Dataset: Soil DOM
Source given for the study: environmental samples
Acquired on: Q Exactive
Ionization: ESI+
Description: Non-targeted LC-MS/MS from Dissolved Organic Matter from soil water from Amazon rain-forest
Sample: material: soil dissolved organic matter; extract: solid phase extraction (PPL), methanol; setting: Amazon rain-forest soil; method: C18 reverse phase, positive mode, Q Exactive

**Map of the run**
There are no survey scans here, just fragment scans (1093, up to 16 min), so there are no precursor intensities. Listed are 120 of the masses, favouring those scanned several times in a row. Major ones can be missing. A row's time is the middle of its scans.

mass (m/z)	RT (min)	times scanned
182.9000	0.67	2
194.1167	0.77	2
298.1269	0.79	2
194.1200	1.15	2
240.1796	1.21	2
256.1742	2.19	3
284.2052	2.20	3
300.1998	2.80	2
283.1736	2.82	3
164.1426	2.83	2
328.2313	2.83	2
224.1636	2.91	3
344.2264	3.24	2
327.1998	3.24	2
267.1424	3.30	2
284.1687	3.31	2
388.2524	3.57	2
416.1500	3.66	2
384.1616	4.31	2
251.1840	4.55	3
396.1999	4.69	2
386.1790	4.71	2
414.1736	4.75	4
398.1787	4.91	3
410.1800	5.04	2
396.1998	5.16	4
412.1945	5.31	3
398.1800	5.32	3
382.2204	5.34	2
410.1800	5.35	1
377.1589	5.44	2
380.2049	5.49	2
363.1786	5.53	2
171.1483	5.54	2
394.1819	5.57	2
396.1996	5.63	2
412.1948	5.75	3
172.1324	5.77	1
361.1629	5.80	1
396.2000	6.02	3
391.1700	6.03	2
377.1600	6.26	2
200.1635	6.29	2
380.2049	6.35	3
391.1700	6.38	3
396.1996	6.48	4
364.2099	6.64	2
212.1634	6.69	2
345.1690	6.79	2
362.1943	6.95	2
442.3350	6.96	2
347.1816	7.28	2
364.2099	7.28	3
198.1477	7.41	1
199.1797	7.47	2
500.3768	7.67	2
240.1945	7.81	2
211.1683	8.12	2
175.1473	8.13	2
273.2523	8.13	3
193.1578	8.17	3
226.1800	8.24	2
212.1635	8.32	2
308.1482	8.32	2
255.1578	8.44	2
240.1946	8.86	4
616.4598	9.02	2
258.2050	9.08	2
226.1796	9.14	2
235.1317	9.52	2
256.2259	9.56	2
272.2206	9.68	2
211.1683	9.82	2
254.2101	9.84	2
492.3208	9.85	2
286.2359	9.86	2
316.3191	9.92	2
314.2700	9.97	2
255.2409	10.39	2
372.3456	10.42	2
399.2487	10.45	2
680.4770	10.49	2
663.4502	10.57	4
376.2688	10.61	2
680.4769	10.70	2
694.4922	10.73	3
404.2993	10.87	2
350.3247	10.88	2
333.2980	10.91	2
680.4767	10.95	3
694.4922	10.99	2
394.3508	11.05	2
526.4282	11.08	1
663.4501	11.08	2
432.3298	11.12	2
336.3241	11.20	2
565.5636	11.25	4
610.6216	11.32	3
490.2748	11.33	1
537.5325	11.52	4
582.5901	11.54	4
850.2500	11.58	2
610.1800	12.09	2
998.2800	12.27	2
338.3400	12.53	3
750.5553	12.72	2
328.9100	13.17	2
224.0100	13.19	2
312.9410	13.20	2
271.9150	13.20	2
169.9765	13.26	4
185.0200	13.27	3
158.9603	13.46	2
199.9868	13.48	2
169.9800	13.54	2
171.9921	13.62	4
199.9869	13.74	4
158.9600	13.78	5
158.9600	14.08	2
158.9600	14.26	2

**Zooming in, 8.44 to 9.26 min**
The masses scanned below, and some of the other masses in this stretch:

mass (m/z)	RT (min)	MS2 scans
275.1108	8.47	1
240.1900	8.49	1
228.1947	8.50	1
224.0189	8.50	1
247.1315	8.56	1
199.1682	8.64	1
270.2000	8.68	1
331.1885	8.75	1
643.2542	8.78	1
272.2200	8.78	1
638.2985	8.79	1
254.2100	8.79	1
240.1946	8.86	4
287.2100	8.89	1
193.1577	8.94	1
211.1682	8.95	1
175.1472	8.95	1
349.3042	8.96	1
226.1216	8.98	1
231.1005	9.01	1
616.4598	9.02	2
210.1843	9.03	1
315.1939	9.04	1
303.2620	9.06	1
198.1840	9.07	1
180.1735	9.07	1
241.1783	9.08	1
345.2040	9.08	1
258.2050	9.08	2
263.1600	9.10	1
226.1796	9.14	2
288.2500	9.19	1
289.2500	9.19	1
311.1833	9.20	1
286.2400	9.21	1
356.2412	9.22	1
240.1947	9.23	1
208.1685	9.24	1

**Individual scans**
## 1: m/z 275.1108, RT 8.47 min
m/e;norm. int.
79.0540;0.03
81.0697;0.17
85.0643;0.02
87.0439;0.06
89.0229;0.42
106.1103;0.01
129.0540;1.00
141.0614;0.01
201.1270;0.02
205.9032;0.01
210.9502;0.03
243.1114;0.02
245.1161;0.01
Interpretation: Tentative composition C12H19O7+. This ion alone may not settle the call. Confidence 0.72.
Peaks:
129.0540 C6H9O3+ (C6H10O4 lost)
89.0229 C3H5O3+ (C9H14O4 lost)
87.0439 C4H7O2+ (C8H12O5 lost)
81.0697 C6H9+ (C6H10O7 lost)

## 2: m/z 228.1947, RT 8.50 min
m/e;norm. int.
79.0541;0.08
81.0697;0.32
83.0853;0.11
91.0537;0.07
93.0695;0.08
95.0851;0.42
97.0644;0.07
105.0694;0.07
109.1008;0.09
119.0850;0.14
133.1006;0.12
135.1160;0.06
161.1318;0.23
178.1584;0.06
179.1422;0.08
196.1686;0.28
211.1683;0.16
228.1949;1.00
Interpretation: Likely formula C13H25NO2 ([M+H]+, ion C13H26NO2+). Confidence 0.89.
Peaks:
228.1949 C13H26NO2+ precursor
211.1683 C13H23O2+ (NH3 lost)
196.1686 C12H22NO+ (CH4O lost)
179.1422 C12H19O+
178.1584 C12H20N+
161.1318 C12H17+
135.1160 C10H15+
133.1006 C10H13+
119.0850 C9H11+
109.1008 C8H13+ (C5H13NO2 lost)
105.0694 C8H9+
97.0644 C6H9O+ (C7H17NO lost)
95.0851 C7H11+ (C6H15NO2 lost)
93.0695 C7H9+
91.0537 C7H7+
83.0853 C6H11+ (C7H15NO2 lost)
81.0697 C6H9+ (C7H17NO2 lost)
79.0541 C6H7+

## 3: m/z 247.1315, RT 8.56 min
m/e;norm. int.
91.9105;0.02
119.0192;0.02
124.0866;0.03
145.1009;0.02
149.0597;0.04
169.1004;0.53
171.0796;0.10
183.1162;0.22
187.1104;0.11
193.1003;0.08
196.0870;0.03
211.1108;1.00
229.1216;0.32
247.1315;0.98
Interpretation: The ion is C15H19O3+. Confidence 1.00.
Peaks:
247.1315 C15H19O3+ precursor
229.1216 C15H17O2+ (H2O lost)
211.1108 C15H15O+ (2 H2O lost)
193.1003 C15H13+ (3 H2O lost)
187.1104 C13H15O+ (C2H4O2 lost)
183.1162 C14H15+ (CH2O2 + H2O lost)
171.0796 C12H11O+ (C3H8O2 lost)
169.1004 C13H13+ (C2H6O3 lost)

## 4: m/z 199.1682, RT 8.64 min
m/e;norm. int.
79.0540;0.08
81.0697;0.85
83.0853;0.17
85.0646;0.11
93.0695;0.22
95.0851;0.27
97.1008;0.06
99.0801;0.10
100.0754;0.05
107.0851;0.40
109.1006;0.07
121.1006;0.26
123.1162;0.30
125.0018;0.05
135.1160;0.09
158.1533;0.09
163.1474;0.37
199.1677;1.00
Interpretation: The ion is C12H23O2+. Confidence 1.00.
Peaks:
199.1677 C12H23O2+ precursor
163.1474 C12H19+ (2 H2O lost)
135.1160 C10H15+
123.1162 C9H15+ (C3H8O2 lost)
121.1006 C9H13+
109.1006 C8H13+ (C4H10O2 lost)
107.0851 C8H11+
99.0801 C6H11O+ (C6H12O lost)
97.1008 C7H13+ (C5H10O2 lost)
95.0851 C7H11+ (C5H12O2 lost)
93.0695 C7H9+
85.0646 C5H9O+ (C7H14O lost)
83.0853 C6H11+ (C6H12O2 lost)
81.0697 C6H9+ (C6H14O2 lost)
79.0540 C6H7+

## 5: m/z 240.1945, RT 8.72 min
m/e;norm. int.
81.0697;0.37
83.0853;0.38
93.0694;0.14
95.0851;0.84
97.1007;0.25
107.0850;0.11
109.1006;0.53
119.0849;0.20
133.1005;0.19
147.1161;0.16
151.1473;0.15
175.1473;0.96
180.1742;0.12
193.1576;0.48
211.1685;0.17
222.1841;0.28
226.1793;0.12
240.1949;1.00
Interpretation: The ion is C14H26NO2+. Confidence 1.00.
Peaks:
240.1949 C14H26NO2+ precursor
226.1793 C13H24NO2+ (CH2 lost)
222.1841 C14H24NO+ (H2O lost)
211.1685 C13H23O2+ (CH3N lost)
193.1576 C13H21O+ (CH5NO lost)
180.1742 C12H22N+ (C2H4O2 lost)
175.1473 C13H19+
151.1473 C11H19+ (C3H7NO2 lost)
147.1161 C11H15+
119.0849 C9H11+
109.1006 C8H13+ (C6H13NO2 lost)
107.0850 C8H11+ (C6H15NO2 lost)
97.1007 C7H13+ (C7H13NO2 lost)
95.0851 C7H11+ (C7H15NO2 lost)
93.0694 C7H9+ (C7H17NO2 lost)
83.0853 C6H11+ (C8H15NO2 lost)
81.0697 C6H9+ (C8H17NO2 lost)

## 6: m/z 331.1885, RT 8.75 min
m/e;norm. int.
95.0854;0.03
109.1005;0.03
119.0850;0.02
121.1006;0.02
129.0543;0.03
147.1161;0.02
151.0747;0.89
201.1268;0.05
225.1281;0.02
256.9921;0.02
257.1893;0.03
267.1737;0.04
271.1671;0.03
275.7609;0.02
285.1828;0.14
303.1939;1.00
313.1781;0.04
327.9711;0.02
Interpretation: The ion is C20H27O4+. Confidence 0.99.
Peaks:
303.1939 C19H27O3+ (CO lost)
285.1828 C19H25O2+ (CH2O2 lost)
201.1268 C14H17O+ (C6H10O3 lost)
151.0747 C9H11O2+ (C11H16O2 lost)

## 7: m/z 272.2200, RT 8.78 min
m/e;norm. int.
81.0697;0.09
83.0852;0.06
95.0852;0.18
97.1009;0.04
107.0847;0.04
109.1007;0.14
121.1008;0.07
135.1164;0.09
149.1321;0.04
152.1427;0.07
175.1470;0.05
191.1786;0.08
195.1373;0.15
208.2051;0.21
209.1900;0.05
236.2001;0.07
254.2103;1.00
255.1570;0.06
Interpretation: Likely formula C15H29NO3 ([M+H]+, ion C15H30NO3+). Confidence 0.98.
Ranked candidates for C15H29NO3 [M+H]+:
15-amino-15-oxopentadecanoic acid, NC(=O)CCCCCCCCCCCCCC(=O)O (in silico), p=16%
none of these, p=84%
Peaks:
254.2103 C15H28NO2+ (H2O lost)
236.2001 C15H26NO+ (2 H2O lost)
209.1900 C14H25O+ (CH5NO2 lost)
208.2051 C14H26N+ (CH2O2 + H2O lost)
195.1373 C12H19O2+
191.1786 C14H23+
175.1470 C13H19+
152.1427 C10H18N+ (C5H12O3 lost)
149.1321 C11H17+
135.1164 C10H15+
121.1008 C9H13+
109.1007 C8H13+ (C7H17NO3 lost)
107.0847 C8H11+
97.1009 C7H13+ (C8H17NO3 lost)
95.0852 C7H11+ (C8H19NO3 lost)
83.0852 C6H11+ (C9H19NO3 lost)
81.0697 C6H9+ (C9H21NO3 lost)

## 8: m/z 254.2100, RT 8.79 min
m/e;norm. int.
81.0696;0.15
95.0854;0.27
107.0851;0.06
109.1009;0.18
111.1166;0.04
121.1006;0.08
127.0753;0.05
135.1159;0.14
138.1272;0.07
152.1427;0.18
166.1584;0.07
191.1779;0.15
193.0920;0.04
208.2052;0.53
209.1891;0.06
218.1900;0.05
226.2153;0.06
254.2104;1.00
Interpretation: Elutes with scan 7, and together they fit one molecule, C15H29NO3, as [M+H]+ there and [M+H-H2O]+ here. That would make the ion C15H28NO2+.
Peaks:
254.2104 C15H28NO2+ precursor
226.2153 C14H28NO+ (CO lost)
218.1900 C15H24N+ (2 H2O lost)
209.1891 C14H25O+ (CH3NO lost)
208.2052 C14H26N+ (CH2O2 lost)
191.1779 C14H23+ (CH5NO2 lost)
166.1584 C11H20N+ (C4H8O2 lost)
152.1427 C10H18N+ (C5H10O2 lost)
138.1272 C9H16N+ (C6H12O2 lost)
135.1159 C10H15+ (C5H13NO2 lost)
127.0753 C7H11O2+ (C8H17N lost)
121.1006 C9H13+ (C6H15NO2 lost)
111.1166 C8H15+ (C7H13NO2 lost)
109.1009 C8H13+ (C7H15NO2 lost)
107.0851 C8H11+ (C7H17NO2 lost)
95.0854 C7H11+ (C8H17NO2 lost)
81.0696 C6H9+ (C9H19NO2 lost)

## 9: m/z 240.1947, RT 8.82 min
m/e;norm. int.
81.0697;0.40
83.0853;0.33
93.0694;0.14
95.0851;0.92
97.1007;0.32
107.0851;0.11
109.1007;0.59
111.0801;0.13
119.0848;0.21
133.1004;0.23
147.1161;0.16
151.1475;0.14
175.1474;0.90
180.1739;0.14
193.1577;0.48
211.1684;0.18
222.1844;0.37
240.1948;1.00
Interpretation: The ion is C14H26NO2+. Confidence 1.00.
Peaks:
240.1948 C14H26NO2+ precursor
222.1844 C14H24NO+ (H2O lost)
211.1684 C13H23O2+ (CH3N lost)
193.1577 C13H21O+ (CH5NO lost)
180.1739 C12H22N+ (C2H4O2 lost)
175.1474 C13H19+
151.1475 C11H19+ (C3H7NO2 lost)
147.1161 C11H15+
119.0848 C9H11+
111.0801 C7H11O+ (C7H15NO lost)
109.1007 C8H13+ (C6H13NO2 lost)
107.0851 C8H11+ (C6H15NO2 lost)
97.1007 C7H13+ (C7H13NO2 lost)
95.0851 C7H11+ (C7H15NO2 lost)
93.0694 C7H9+ (C7H17NO2 lost)
83.0853 C6H11+ (C8H15NO2 lost)
81.0697 C6H9+ (C8H17NO2 lost)

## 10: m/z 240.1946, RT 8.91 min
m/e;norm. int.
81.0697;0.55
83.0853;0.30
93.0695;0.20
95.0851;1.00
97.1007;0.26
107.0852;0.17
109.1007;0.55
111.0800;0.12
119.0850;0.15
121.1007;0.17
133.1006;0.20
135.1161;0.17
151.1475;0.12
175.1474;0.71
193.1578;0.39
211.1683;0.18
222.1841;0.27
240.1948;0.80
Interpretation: The ion is C14H26NO2+. Confidence 1.00.
Peaks:
240.1948 C14H26NO2+ precursor
222.1841 C14H24NO+ (H2O lost)
211.1683 C13H23O2+ (CH3N lost)
193.1578 C13H21O+ (CH5NO lost)
175.1474 C13H19+
151.1475 C11H19+ (C3H7NO2 lost)
135.1161 C10H15+ (C4H11NO2 lost)
121.1007 C9H13+ (C5H13NO2 lost)
119.0850 C9H11+
111.0800 C7H11O+ (C7H15NO lost)
109.1007 C8H13+ (C6H13NO2 lost)
107.0852 C8H11+ (C6H15NO2 lost)
97.1007 C7H13+ (C7H13NO2 lost)
95.0851 C7H11+ (C7H15NO2 lost)
93.0695 C7H9+ (C7H17NO2 lost)
83.0853 C6H11+ (C8H15NO2 lost)
81.0697 C6H9+ (C8H17NO2 lost)

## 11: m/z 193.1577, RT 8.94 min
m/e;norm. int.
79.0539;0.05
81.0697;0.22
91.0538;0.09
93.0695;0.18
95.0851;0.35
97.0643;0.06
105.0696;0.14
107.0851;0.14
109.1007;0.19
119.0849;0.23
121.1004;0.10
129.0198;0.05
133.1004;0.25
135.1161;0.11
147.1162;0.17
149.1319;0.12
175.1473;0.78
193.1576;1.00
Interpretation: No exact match. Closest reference: FA 14:1 ([M+H-H2O]+ 209.1900), shifted by -16.0313 (-CH4). Ion formula C13H21O+. The formula is firmer than the structure.
Peaks:
193.1576 C13H21O+ precursor
175.1473 C13H19+ (H2O lost)
149.1319 C11H17+ (C2H4O lost)
147.1162 C11H15+ (C2H6O lost)
135.1161 C10H15+ (C3H6O lost)
133.1004 C10H13+ (C3H8O lost)
121.1004 C9H13+ (C4H8O lost)
119.0849 C9H11+ (C4H10O lost)
109.1007 C8H13+ (C5H8O lost)
107.0851 C8H11+ (C5H10O lost)
105.0696 C8H9+ (C5H12O lost)
97.0643 C6H9O+ (C7H12 lost)
95.0851 C7H11+ (C6H10O lost)
93.0695 C7H9+ (C6H12O lost)
91.0538 C7H7+ (C6H14O lost)
81.0697 C6H9+ (C7H12O lost)
79.0539 C6H7+ (C7H14O lost)

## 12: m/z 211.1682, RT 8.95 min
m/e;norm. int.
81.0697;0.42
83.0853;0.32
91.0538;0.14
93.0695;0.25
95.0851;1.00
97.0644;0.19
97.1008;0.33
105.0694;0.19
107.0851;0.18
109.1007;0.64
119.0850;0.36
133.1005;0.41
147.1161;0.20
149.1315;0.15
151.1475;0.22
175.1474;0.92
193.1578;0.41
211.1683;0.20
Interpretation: Level 3: related to the [M+H-H2O]+ ion of 3-hydroxylauric acid, CCCCCCCCCC(O)CC(=O)O, with +C (+12.0000 Da). Ion formula C13H23O2+. The scaffold is a hypothesis.
Peaks:
211.1683 C13H23O2+ precursor
193.1578 C13H21O+ (H2O lost)
175.1474 C13H19+ (2 H2O lost)
151.1475 C11H19+ (C2H4O2 lost)
149.1315 C11H17+ (C2H6O2 lost)
147.1161 C11H15+
133.1005 C10H13+
109.1007 C8H13+ (C5H10O2 lost)
107.0851 C8H11+ (C5H12O2 lost)
105.0694 C8H9+
97.1008 C7H13+ (C6H10O2 lost)
97.0644 C6H9O+ (C7H14O lost)
95.0851 C7H11+ (C6H12O2 lost)
93.0695 C7H9+ (C6H14O2 lost)
91.0538 C7H7+
83.0853 C6H11+ (C7H12O2 lost)
81.0697 C6H9+ (C7H14O2 lost)

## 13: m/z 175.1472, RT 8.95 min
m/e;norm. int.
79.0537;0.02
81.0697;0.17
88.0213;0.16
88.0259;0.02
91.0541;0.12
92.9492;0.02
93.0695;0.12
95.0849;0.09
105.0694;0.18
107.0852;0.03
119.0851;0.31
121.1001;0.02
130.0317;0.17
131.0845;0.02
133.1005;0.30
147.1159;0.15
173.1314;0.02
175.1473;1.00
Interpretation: The ion is C13H19+. Confidence 1.00.
Peaks:
175.1473 C13H19+ precursor
147.1159 C11H15+ (C2H4 lost)
133.1005 C10H13+ (C3H6 lost)
131.0845 C10H11+ (C3H8 lost)
121.1001 C9H13+ (C4H6 lost)
119.0851 C9H11+ (C4H8 lost)
107.0852 C8H11+ (C5H8 lost)
105.0694 C8H9+ (C5H10 lost)
95.0849 C7H11+ (C6H8 lost)
93.0695 C7H9+ (C6H10 lost)
91.0541 C7H7+ (C6H12 lost)
81.0697 C6H9+ (C7H10 lost)
79.0537 C6H7+ (C7H12 lost)

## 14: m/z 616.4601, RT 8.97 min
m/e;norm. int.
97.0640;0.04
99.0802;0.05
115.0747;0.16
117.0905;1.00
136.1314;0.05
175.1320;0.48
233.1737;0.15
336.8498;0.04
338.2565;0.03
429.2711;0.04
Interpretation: [M+NH4]+ of C30H62O11: PPG (10), CC(O)COC(C)COC(C)COC(C)COC(C)COC(C)COC(C)COC(C)COC(C)COC(C)CO, or an isomer much like it. Confidence 0.93. Class: Organooxygen compounds.
Ranked candidates for C30H62O11 [M+NH4]+:
PPG (10), CC(O)COC(C)COC(C)COC(C)COC(C)COC(C)COC(C)COC(C)COC(C)COC(C)CO, p=47%
CC(O)COC(C)COC(C)COC(C)COC(C)COCC(C)OCC(C)OCC(C)OCC(C)OCC(C)O, p=10%
none of these, p=43%
Peaks:
233.1737 C12H25O4+
175.1320 C9H19O3+
117.0905 C6H13O2+
115.0747 C6H11O2+
99.0802 C6H11O+

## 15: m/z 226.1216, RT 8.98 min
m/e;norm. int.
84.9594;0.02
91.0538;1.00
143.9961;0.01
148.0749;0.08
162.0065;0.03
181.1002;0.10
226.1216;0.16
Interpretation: The ion is C15H16NO+. Confidence 1.00.
Peaks:
226.1216 C15H16NO+ precursor
181.1002 C14H13+ (CH3NO lost)
148.0749 C9H10NO+ (C6H6 lost)
91.0538 C7H7+ (C8H9NO lost)

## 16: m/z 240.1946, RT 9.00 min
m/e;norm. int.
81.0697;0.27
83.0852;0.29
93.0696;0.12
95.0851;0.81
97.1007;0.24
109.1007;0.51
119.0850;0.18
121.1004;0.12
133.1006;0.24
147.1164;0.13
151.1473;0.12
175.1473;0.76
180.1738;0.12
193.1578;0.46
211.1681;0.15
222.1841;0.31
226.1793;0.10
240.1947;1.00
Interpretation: The ion is C14H26NO2+. Confidence 1.00.
Peaks:
240.1947 C14H26NO2+ precursor
226.1793 C13H24NO2+ (CH2 lost)
222.1841 C14H24NO+ (H2O lost)
211.1681 C13H23O2+ (CH3N lost)
193.1578 C13H21O+ (CH5NO lost)
180.1738 C12H22N+ (C2H4O2 lost)
175.1473 C13H19+
151.1473 C11H19+ (C3H7NO2 lost)
147.1164 C11H15+
121.1004 C9H13+ (C5H13NO2 lost)
119.0850 C9H11+
109.1007 C8H13+ (C6H13NO2 lost)
97.1007 C7H13+ (C7H13NO2 lost)
95.0851 C7H11+ (C7H15NO2 lost)
93.0696 C7H9+ (C7H17NO2 lost)
83.0852 C6H11+ (C8H15NO2 lost)
81.0697 C6H9+ (C8H17NO2 lost)

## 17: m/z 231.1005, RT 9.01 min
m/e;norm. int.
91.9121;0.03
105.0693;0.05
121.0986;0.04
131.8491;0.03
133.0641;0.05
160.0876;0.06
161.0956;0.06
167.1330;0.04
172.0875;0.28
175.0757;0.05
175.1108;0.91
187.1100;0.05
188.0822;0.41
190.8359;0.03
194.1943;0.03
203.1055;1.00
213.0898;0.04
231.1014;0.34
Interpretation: The ion is C14H15O3+. Confidence 1.00.
Peaks:
231.1014 C14H15O3+ precursor
213.0898 C14H13O2+ (H2O lost)
203.1055 C13H15O2+ (CO lost)
188.0822 C12H12O2+•
187.1100 C13H15O+ (CO2 lost)
175.1108 C12H15O+ (C2O2 lost)
172.0875 C12H12O+•
161.0956 C11H13O+ (C3H2O2 lost)
133.0641 C9H9O+ (C5H6O2 lost)
105.0693 C8H9+ (C6H6O3 lost)

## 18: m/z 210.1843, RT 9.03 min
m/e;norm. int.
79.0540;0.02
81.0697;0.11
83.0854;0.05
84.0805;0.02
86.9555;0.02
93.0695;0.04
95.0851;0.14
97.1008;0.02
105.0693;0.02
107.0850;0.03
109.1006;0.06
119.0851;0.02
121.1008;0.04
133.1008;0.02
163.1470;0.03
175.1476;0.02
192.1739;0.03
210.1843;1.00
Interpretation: The ion is C13H24NO+. Confidence 1.00.
Peaks:
210.1843 C13H24NO+ precursor
192.1739 C13H22N+ (H2O lost)
175.1476 C13H19+ (H2O + NH3 lost)
163.1470 C12H19+ (CH5NO lost)
133.1008 C10H13+
121.1008 C9H13+ (C4H11NO lost)
109.1006 C8H13+ (C5H11NO lost)
107.0850 C8H11+ (C5H13NO lost)
105.0693 C8H9+
97.1008 C7H13+ (C6H11NO lost)
95.0851 C7H11+ (C6H13NO lost)
93.0695 C7H9+ (C6H15NO lost)
84.0805 C5H10N+ (C8H14O lost)
83.0854 C6H11+ (C7H13NO lost)
81.0697 C6H9+ (C7H15NO lost)
79.0540 C6H7+ (C7H17NO lost)

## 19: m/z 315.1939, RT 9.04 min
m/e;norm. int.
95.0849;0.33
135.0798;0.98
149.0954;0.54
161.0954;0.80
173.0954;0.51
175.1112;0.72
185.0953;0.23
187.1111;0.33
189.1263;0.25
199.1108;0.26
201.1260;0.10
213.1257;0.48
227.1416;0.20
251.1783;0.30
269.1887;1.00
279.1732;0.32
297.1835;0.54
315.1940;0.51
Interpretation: The ion is C20H27O3+. Confidence 1.00.
Peaks:
315.1940 C20H27O3+ precursor
297.1835 C20H25O2+ (H2O lost)
279.1732 C20H23O+ (2 H2O lost)
269.1887 C19H25O+ (CH2O2 lost)
251.1783 C19H23+ (CH2O2 + H2O lost)
227.1416 C16H19O+ (C4H8O2 lost)
213.1257 C15H17O+ (C5H10O2 lost)
201.1260 C14H17O+ (C6H10O2 lost)
199.1108 C14H15O+ (C6H12O2 lost)
189.1263 C13H17O+ (C7H10O2 lost)
187.1111 C13H15O+ (C7H12O2 lost)
185.0953 C13H13O+ (C7H14O2 lost)
175.1112 C12H15O+ (C8H12O2 lost)
173.0954 C12H13O+ (C8H14O2 lost)
161.0954 C11H13O+ (C9H14O2 lost)
149.0954 C10H13O+ (C10H14O2 lost)
135.0798 C9H11O+ (C11H16O2 lost)
95.0849 C7H11+

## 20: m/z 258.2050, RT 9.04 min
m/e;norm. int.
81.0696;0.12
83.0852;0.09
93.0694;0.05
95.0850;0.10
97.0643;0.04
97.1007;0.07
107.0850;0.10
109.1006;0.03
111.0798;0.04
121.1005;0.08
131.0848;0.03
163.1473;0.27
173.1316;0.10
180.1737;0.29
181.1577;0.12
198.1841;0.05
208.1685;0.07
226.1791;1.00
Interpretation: The ion is C14H28NO3+. Confidence 1.00. Class: Fatty Acyls.
Peaks:
226.1791 C13H24NO2+ (CH4O lost)
208.1685 C13H22NO+
198.1841 C12H24NO+ (C2H4O2 lost)
181.1577 C12H21O+ (C2H7NO2 lost)
180.1737 C12H22N+ (C2H6O3 lost)
173.1316 C13H17+
163.1473 C12H19+
121.1005 C9H13+
107.0850 C8H11+
97.1007 C7H13+ (C7H15NO3 lost)
95.0850 C7H11+ (C7H17NO3 lost)
93.0694 C7H9+
83.0852 C6H11+ (C8H17NO3 lost)
81.0696 C6H9+ (C8H19NO3 lost)

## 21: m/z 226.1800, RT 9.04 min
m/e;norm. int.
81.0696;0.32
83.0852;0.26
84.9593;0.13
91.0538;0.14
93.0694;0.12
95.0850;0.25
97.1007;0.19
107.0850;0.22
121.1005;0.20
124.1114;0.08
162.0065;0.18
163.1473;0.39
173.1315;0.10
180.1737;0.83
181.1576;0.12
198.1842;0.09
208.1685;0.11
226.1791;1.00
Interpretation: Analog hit: Brassylic acid | O=C(O)CCCCCCCCCCCC(=O)O | [M+H-H2O]+ | delta -0.9840 | +HN -O. That gives C13H24NO2+. The scaffold is a hypothesis.
Peaks:
226.1791 C13H24NO2+ precursor
208.1685 C13H22NO+ (H2O lost)
181.1576 C12H21O+ (CH3NO lost)
180.1737 C12H22N+ (CH2O2 lost)
173.1315 C13H17+ (2 H2O + NH3 lost)
163.1473 C12H19+ (CH5NO2 lost)
124.1114 C8H14N+ (C5H10O2 lost)
121.1005 C9H13+ (C4H11NO2 lost)
107.0850 C8H11+ (C5H13NO2 lost)
97.1007 C7H13+ (C6H11NO2 lost)
95.0850 C7H11+ (C6H13NO2 lost)
93.0694 C7H9+ (C6H15NO2 lost)
91.0538 C7H7+
83.0852 C6H11+ (C7H13NO2 lost)
81.0696 C6H9+ (C7H15NO2 lost)

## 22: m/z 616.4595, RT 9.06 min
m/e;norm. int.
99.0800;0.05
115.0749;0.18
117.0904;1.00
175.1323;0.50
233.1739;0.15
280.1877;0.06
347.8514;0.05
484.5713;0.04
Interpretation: [M+NH4]+ of C30H62O11: PPG (10), CC(O)COC(C)COC(C)COC(C)COC(C)COC(C)COC(C)COC(C)COC(C)COC(C)CO, or an isomer much like it. Confidence 0.93. Class: Organooxygen compounds.
Ranked candidates for C30H62O11 [M+NH4]+:
PPG (10), CC(O)COC(C)COC(C)COC(C)COC(C)COC(C)COC(C)COC(C)COC(C)COC(C)CO, p=47%
CC(O)COC(C)COC(C)COC(C)COC(C)COCC(C)OCC(C)OCC(C)OCC(C)OCC(C)O, p=10%
none of these, p=43%
Peaks:
233.1739 C12H25O4+
175.1323 C9H19O3+
117.0904 C6H13O2+
115.0749 C6H11O2+
99.0800 C6H11O+

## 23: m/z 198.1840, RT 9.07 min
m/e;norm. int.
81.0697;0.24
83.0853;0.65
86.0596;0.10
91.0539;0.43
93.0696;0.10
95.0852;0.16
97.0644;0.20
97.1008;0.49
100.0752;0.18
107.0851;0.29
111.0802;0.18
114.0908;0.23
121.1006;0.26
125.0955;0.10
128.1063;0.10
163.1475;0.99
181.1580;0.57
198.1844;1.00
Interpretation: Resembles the [M+H-H2O]+ spectrum of 3-hydroxylauric acid (CCCCCCCCCC(O)CC(=O)O, m/z 199.1693); the precursor differs by +HN -O. That gives C12H24NO+. Suggests O replaced by NH (such as acid to amide).
Peaks:
198.1844 C12H24NO+ precursor
181.1580 C12H21O+ (NH3 lost)
163.1475 C12H19+ (H2O + NH3 lost)
128.1063 C7H14NO+ (C5H10 lost)
125.0955 C8H13O+ (C4H11N lost)
121.1006 C9H13+
114.0908 C6H12NO+ (C6H12 lost)
111.0802 C7H11O+ (C5H13N lost)
107.0851 C8H11+
100.0752 C5H10NO+ (C7H14 lost)
97.1008 C7H13+ (C5H11NO lost)
97.0644 C6H9O+ (C6H15N lost)
95.0852 C7H11+ (C5H13NO lost)
93.0696 C7H9+
86.0596 C4H8NO+ (C8H16 lost)
83.0853 C6H11+ (C6H13NO lost)
81.0697 C6H9+ (C6H15NO lost)

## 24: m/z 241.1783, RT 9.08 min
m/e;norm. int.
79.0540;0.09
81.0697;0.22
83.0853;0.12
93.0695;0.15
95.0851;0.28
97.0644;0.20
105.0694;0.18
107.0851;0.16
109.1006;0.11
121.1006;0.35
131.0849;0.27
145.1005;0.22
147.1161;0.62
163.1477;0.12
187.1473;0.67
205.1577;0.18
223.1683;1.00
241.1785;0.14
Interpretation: A weak lead: FA 14:2;O, C14H24O3, [M+H]+. Confidence 0.51.
Peaks:
241.1785 C14H25O3+ precursor
223.1683 C14H23O2+ (H2O lost)
205.1577 C14H21O+ (2 H2O lost)
187.1473 C14H19+ (3 H2O lost)
163.1477 C12H19+ (C2H6O3 lost)
147.1161 C11H15+
145.1005 C11H13+
131.0849 C10H11+
121.1006 C9H13+ (C5H12O3 lost)
109.1006 C8H13+ (C6H12O3 lost)
107.0851 C8H11+ (C6H14O3 lost)
105.0694 C8H9+
97.0644 C6H9O+ (C8H16O2 lost)
95.0851 C7H11+ (C7H14O3 lost)
93.0695 C7H9+ (C7H16O3 lost)
83.0853 C6H11+ (C8H14O3 lost)
81.0697 C6H9+ (C8H16O3 lost)
79.0540 C6H7+ (C8H18O3 lost)

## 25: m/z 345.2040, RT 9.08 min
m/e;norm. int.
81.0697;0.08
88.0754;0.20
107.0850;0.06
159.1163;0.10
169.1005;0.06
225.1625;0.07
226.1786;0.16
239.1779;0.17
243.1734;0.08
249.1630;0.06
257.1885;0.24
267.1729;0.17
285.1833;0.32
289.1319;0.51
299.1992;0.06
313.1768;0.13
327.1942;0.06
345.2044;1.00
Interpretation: The ion is C21H29O4+. Confidence 0.98.
Ranked candidates for C21H28O4 [M+H]+:
COC(=O)C1C2C3(C)CCCC2(COC3=O)C2CCC3CC12C=C3C, p=17%
C=C1CC23CC1CCC2C12CCC(O)C(C)(C(=O)C1)C2C3C(=O)OC, p=9%
none of these, p=74%
Peaks:
345.2044 C21H29O4+ precursor
327.1942 C21H27O3+ (H2O lost)
299.1992 C20H27O2+ (CH2O2 lost)
285.1833 C19H25O2+ (C2H4O2 lost)
267.1729 C19H23O+ (C2H6O3 lost)
257.1885 C18H25O+ (C3H4O3 lost)
249.1630 C19H21+
243.1734 C17H23O+ (C4H6O3 lost)
239.1779 C18H23+ (C3H6O4 lost)
225.1625 C17H21+ (C4H8O4 lost)
169.1005 C13H13+ (C8H16O4 lost)
159.1163 C12H15+ (C9H14O4 lost)
107.0850 C8H11+
81.0697 C6H9+

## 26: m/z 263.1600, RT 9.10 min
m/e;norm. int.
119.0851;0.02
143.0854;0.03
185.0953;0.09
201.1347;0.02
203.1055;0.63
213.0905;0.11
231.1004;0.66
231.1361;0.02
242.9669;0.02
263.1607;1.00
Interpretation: Comes out with scan 24, and the two masses fit one molecule, C14H24O3, as [M+H]+ there and [M+Na]+ here. That would make the ion C14H24NaO3+.

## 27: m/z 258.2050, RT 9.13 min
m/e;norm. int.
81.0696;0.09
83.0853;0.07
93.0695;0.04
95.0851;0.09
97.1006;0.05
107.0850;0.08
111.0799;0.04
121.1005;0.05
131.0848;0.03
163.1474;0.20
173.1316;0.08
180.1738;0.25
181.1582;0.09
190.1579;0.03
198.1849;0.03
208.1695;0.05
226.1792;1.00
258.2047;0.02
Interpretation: Comes out with scan 24, and together they fit one molecule, C14H24O3, as [M+H]+ there and [M+NH4]+ here. The ion is then C14H28NO3+.
Peaks:
258.2047 C14H28NO3+ precursor
226.1792 C13H24NO2+ (CH4O lost)
208.1695 C13H22NO+
181.1582 C12H21O+ (C2H7NO2 lost)
180.1738 C12H22N+ (C2H6O3 lost)
173.1316 C13H17+
163.1474 C12H19+
121.1005 C9H13+
107.0850 C8H11+
97.1006 C7H13+ (C7H15NO3 lost)
95.0851 C7H11+ (C7H17NO3 lost)
83.0853 C6H11+ (C8H17NO3 lost)
81.0696 C6H9+ (C8H19NO3 lost)

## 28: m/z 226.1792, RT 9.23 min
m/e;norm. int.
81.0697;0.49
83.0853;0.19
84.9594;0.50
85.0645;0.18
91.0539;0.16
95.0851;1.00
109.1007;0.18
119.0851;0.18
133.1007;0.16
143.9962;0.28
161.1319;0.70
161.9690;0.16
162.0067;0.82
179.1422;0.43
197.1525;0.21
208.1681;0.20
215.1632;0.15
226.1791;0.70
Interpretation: Tentative composition C13H24NO2+. Confidence 0.65.
Peaks:
226.1791 C13H24NO2+ precursor
208.1681 C13H22NO+ (H2O lost)
197.1525 C12H21O2+ (CH3N lost)
179.1422 C12H19O+ (CH5NO lost)
161.1319 C12H17+
133.1007 C10H13+
119.0851 C9H11+
109.1007 C8H13+ (C5H11NO2 lost)
95.0851 C7H11+ (C6H13NO2 lost)
91.0539 C7H7+
85.0645 C5H9O+ (C8H15NO lost)
83.0853 C6H11+ (C7H13NO2 lost)
81.0697 C6H9+ (C7H15NO2 lost)

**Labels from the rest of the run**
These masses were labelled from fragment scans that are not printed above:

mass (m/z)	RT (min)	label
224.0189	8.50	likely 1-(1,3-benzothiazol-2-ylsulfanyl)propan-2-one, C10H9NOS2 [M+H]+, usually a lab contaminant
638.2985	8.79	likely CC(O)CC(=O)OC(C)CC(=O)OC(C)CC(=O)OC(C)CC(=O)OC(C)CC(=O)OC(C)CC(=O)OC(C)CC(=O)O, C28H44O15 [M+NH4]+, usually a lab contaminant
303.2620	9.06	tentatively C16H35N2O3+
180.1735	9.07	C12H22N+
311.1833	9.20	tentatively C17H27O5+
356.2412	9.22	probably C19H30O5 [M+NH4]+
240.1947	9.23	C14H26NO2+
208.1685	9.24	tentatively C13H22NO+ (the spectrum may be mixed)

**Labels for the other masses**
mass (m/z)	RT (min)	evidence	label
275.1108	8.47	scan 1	tentatively C12H19O7+
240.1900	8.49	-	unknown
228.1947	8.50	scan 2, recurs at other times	probably C13H25NO2 [M+H]+ (perhaps background, or a peak's tail)
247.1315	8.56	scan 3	C15H19O3+
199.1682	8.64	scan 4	C12H23O2+
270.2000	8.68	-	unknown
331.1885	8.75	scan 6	C20H27O4+
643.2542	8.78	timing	probably [M+Na]+ of the molecule that gives 638.2985 (C28H44O15), usually a lab contaminant
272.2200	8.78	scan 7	probably C15H29NO3 [M+H]+
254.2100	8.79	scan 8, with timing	probably [M+H-H2O]+ of the molecule that gives 272.2200 (C15H29NO3)
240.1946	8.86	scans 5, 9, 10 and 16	C14H26NO2+
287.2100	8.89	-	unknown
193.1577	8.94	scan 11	C13H21O+
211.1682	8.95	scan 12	C13H23O2+
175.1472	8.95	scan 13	C13H19+
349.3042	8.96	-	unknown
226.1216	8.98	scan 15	C15H16NO+
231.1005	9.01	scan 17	C14H15O3+
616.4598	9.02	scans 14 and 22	PPG (10) or an isomer, C30H62O11 [M+NH4]+, usually a lab contaminant
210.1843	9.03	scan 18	C13H24NO+
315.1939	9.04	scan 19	C20H27O3+
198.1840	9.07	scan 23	C12H24NO+
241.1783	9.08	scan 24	tentatively FA 14:2;O, C14H24O3 [M+H]+
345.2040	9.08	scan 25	C21H29O4+
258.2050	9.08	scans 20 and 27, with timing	probably [M+NH4]+ of the molecule that gives 241.1783 (tentatively FA 14:2;O)
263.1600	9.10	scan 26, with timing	probably [M+Na]+ of the molecule that gives 241.1783 (tentatively FA 14:2;O)
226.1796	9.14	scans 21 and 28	C13H24NO2+
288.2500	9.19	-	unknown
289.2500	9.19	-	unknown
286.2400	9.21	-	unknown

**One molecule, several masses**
- At 8.78 min, 2 masses probably come from one molecule, C15H29NO3: 272.2200 [M+H]+ and 254.2100 [M+H-H2O]+.
- At 8.79 min, 2 masses probably come from one molecule, likely CC(O)CC(=O)OC(C)CC(=O)OC(C)CC(=O)OC(C)CC(=O)OC(C)CC(=O)OC(C)CC(=O)OC(C)CC(=O)O (C28H44O15), usually a lab contaminant: 638.2985 [M+NH4]+ and 643.2542 [M+Na]+.
- At 9.08 min, 3 masses probably come from one molecule, tentatively FA 14:2;O (C14H24O3): 241.1783 [M+H]+, 263.1600 [M+Na]+ and 258.2050 [M+NH4]+.